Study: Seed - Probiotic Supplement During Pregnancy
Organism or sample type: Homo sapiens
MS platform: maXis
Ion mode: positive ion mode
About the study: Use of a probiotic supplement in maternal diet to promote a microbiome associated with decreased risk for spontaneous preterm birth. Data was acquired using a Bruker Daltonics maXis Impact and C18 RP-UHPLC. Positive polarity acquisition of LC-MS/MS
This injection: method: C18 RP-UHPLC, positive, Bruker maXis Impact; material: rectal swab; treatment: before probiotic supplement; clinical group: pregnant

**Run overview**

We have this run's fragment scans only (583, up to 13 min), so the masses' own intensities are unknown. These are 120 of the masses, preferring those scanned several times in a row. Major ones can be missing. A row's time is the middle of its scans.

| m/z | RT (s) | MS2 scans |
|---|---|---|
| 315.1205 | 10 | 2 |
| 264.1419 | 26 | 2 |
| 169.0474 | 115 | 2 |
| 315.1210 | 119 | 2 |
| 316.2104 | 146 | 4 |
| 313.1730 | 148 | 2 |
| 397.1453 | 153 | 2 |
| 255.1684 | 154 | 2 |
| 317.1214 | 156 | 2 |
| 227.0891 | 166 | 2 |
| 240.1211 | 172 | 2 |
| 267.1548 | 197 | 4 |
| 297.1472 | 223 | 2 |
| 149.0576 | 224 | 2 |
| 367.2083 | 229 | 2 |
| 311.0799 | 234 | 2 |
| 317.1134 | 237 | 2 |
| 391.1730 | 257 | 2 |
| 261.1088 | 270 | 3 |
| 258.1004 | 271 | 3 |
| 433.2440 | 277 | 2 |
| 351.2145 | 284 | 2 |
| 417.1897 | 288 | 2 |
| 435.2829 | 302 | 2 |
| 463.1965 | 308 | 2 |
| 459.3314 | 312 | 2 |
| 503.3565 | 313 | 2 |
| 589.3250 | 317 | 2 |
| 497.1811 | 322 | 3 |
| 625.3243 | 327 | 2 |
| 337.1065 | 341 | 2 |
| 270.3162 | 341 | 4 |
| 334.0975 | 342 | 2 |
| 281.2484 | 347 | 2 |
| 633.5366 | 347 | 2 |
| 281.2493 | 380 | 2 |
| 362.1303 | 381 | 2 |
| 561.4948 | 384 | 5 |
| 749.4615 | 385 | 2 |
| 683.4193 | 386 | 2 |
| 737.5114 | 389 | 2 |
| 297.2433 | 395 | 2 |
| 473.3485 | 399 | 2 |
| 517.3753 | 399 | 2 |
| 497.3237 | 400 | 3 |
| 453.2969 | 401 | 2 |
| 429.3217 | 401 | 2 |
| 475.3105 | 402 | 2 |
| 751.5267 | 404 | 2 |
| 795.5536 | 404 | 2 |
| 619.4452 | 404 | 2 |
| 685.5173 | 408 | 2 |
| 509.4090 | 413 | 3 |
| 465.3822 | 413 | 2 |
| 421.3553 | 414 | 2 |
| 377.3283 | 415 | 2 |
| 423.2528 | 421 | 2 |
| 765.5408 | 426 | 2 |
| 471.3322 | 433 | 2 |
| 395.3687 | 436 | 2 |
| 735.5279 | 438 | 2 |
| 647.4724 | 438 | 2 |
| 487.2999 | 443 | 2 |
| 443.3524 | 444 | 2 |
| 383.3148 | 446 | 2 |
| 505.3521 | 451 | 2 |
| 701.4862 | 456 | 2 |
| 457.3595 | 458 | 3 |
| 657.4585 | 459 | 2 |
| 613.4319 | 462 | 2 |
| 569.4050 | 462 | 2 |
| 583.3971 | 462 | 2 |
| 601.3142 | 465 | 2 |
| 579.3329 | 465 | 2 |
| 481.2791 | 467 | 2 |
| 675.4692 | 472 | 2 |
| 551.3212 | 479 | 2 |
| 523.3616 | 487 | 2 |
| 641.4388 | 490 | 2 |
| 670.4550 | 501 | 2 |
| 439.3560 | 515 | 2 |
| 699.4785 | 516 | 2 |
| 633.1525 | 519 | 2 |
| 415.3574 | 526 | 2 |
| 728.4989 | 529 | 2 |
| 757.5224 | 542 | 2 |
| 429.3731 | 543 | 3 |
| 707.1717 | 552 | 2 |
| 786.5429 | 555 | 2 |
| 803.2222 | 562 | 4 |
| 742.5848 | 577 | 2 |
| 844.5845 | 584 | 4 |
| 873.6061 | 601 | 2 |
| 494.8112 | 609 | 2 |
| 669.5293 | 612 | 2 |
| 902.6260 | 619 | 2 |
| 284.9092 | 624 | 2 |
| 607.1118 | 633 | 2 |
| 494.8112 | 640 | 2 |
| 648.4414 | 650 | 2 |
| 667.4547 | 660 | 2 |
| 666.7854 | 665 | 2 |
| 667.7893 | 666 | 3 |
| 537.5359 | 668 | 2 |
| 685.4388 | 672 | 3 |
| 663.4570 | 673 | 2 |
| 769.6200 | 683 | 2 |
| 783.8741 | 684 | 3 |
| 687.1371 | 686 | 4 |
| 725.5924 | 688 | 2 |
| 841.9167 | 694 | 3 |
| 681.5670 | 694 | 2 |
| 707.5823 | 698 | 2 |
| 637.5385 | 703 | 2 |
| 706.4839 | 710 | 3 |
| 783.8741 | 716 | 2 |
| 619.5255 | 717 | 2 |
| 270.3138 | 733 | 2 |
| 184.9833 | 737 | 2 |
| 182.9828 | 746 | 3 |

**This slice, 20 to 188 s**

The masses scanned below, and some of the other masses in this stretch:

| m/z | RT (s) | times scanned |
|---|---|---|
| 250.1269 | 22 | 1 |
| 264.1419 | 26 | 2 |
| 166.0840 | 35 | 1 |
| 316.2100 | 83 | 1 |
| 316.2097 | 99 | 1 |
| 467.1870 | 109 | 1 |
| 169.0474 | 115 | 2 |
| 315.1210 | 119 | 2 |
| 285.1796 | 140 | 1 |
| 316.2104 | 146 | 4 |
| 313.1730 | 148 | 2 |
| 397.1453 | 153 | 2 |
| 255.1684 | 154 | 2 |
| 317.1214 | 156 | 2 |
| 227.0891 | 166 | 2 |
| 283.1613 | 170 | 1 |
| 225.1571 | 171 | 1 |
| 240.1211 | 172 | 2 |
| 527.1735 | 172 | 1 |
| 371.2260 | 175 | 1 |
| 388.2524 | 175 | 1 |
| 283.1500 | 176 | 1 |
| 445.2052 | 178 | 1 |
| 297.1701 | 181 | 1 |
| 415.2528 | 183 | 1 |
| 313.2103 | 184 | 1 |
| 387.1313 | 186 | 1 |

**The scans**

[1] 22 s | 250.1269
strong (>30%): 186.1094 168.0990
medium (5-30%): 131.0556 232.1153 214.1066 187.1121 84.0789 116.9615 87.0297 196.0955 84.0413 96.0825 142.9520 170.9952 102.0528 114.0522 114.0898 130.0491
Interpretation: Ion formula probably C10H20NO6+. A better scan would help confirm this.

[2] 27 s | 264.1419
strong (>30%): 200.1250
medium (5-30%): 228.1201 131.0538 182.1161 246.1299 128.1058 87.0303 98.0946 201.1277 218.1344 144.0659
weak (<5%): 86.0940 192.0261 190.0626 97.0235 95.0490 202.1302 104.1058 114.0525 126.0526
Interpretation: Formula candidates: C15H22NOS+ 0.49. Precursor loses H2O to 246.1299, 2 H2O to 228.1201, CH2O2 + H2O to 200.1250.

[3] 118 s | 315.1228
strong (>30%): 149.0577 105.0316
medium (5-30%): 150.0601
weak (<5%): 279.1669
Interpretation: Ion formula probably C18H19O5+. A better scan would help confirm this. Much of the strong signal is not assigned to this ion.

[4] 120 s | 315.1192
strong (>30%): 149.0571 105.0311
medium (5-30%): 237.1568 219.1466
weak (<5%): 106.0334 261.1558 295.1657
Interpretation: Ion formula probably C18H19O5+. A better scan would help confirm this. Much of the strong signal is not assigned to this ion.

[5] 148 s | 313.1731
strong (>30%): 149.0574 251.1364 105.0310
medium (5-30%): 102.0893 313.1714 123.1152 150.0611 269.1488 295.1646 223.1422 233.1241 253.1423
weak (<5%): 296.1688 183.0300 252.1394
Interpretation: Ion formula probably C15H25N2O5+. A better scan would help confirm this. (p = 0.54).
Fragment ions: 295.1646 C15H23N2O4+; 269.1488 C13H21N2O4+; 183.0300 C8H7O5+; 149.0574 C4H9N2O4+; 123.1152 C9H15+; 105.0310 C2H5N2O3+

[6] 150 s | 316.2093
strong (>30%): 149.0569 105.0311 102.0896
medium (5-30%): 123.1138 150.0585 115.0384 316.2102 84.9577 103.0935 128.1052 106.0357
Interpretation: Ion formula probably C16H30NO5+. A better scan would help confirm this. Much of the strong signal is not assigned to this ion.

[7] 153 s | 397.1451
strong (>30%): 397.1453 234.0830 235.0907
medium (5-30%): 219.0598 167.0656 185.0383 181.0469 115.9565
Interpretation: Ion formula probably C17H26NaO9+. A better scan would help confirm this. Much of the strong signal is not assigned to this ion.

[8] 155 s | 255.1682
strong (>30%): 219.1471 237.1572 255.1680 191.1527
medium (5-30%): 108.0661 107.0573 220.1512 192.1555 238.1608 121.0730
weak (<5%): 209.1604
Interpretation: Ion C13H23N2O3+, likely [M+H]+ of C13H22N2O3; structure open. (p = 0.70).
Fragment ions: 255.1680 C13H23N2O3+ precursor; 219.1471 C13H19N2O+; 191.1527 C12H19N2+; 108.0661 C3H10NO3+
Structure candidates for C13H22N2O3 [M+H]+, most likely first: O=C(O)CCCCCCCCC(O)c1cnc[nH]1 (in silico): 0.11; something else: 0.89

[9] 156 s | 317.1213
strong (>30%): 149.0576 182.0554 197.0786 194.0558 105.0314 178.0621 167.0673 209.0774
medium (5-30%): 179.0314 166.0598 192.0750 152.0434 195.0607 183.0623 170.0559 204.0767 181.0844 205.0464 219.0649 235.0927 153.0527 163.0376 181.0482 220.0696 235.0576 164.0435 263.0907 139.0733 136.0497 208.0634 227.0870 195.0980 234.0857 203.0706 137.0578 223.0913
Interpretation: Ion formula probably C14H21O8+. A better scan would help confirm this. Much of the strong signal is not assigned to this ion.

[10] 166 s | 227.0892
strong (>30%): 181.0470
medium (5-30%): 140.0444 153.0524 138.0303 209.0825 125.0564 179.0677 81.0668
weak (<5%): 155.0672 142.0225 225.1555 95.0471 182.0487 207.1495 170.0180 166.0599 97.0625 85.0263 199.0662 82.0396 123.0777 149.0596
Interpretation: Ion formula probably C11H15O5+. A better scan would help confirm this. Much of the strong signal is not assigned to this ion.

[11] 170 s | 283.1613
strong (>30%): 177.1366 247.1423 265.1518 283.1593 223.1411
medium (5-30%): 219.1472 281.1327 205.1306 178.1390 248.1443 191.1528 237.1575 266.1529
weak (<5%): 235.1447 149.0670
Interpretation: Precursor loses H2O to 265.1518, 2 H2O to 247.1423, C2H4O2 to 223.1411, CH2O2 + H2O to 219.1472.

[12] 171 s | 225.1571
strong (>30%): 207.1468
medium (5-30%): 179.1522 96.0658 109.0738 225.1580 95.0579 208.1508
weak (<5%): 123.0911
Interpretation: Formula candidates: C10H22N2NaO2+ 0.15. Precursor loses H2O to 207.1468, CH2O2 to 179.1522.

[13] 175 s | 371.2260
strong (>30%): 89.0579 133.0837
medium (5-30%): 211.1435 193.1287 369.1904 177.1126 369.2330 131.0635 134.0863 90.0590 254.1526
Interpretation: Ion formula probably C16H35O9+. This ion alone may not settle the call. Much of the strong signal is not assigned to this ion.

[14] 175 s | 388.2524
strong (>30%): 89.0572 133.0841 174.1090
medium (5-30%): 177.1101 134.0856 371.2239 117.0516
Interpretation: The ion is C16H38NO9+. A better scan would help confirm this. Much of the strong signal is not assigned to this ion.

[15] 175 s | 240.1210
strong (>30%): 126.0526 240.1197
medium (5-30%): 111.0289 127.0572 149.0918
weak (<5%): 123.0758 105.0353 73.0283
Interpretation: Ion formula probably C12H18NO4+. A better scan would help confirm this. Much of the strong signal is not assigned to this ion.

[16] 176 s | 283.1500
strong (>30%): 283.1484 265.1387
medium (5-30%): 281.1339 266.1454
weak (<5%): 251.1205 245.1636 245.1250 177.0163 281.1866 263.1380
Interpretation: Ion formula probably C13H24NaO5+. May be an in-source fragment. (p = 0.50).
Fragment ions: 265.1387 C13H22NaO4+

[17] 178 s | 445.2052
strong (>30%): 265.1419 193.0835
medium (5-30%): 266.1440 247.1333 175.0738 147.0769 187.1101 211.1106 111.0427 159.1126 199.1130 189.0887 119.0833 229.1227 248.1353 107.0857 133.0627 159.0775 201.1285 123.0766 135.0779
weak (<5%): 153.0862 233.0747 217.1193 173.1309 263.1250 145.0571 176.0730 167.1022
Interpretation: [M+H]+ of C21H32O10; a weak lead is dihydrophaseic acid 4-O-glucoside, CC(C=CC1(O)C2(C)COC1(C)CC(OC1OC(CO)C(O)C(O)C1O)C2)=CC(=O)O or something close to it. (p = 0.69).
Fragment ions: 265.1419 C15H21O4+; 247.1333 C15H19O3+; 229.1227 C15H17O2+; 211.1106 C15H15O+; 201.1285 C14H17O+; 199.1130 C14H15O+; 187.1101 C13H15O+; 175.0738 C11H11O2+; 173.1309 C13H17+; 111.0427 C6H7O2+; 107.0857 C8H11+

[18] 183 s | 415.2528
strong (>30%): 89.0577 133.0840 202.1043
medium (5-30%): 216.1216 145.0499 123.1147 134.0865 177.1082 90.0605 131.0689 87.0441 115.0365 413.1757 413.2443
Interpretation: The ion is C18H39O10+. A better scan would help confirm this. Much of the strong signal is not assigned to this ion.

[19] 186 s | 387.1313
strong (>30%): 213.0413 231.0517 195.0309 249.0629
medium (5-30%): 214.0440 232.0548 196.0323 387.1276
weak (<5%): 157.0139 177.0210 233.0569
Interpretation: Formula candidates: C18H19N4O6+ 0.16.

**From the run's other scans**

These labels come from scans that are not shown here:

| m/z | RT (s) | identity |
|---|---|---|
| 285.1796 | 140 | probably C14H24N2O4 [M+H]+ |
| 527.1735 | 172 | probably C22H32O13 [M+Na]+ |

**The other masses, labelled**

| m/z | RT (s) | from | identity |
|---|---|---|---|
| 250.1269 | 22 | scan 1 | tentatively C10H20NO6+ |
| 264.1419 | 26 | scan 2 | unlabelled |
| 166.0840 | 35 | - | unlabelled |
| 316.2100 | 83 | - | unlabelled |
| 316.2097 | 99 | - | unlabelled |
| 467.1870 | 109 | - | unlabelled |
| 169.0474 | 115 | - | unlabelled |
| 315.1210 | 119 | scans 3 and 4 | tentatively C18H19O5+ (the spectrum may be mixed) |
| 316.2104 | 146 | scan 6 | tentatively C16H30NO5+ (the spectrum may be mixed) |
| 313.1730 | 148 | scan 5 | tentatively C15H25N2O5+ |
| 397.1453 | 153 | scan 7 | tentatively C17H26NaO9+ (the spectrum may be mixed) |
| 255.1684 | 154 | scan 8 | probably C13H22N2O3 [M+H]+ |
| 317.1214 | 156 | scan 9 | tentatively C14H21O8+ (the spectrum may be mixed) |
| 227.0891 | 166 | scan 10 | tentatively C11H15O5+ (the spectrum may be mixed) |
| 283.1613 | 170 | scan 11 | unlabelled |
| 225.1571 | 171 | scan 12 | unlabelled |
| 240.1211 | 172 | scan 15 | tentatively C12H18NO4+ (the spectrum may be mixed) |
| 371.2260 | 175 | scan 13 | tentatively C16H35O9+ (the spectrum may be mixed) |
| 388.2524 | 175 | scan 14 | probably C16H38NO9+ (the spectrum may be mixed) |
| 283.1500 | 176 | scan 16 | tentatively C13H24NaO5+ |
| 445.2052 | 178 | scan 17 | tentatively dihydrophaseic acid 4-O-glucoside or an isomer, C21H32O10 [M+H]+ |
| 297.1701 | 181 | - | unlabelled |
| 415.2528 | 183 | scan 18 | probably C18H39O10+ (the spectrum may be mixed) |
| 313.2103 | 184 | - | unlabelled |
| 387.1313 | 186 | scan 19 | unlabelled |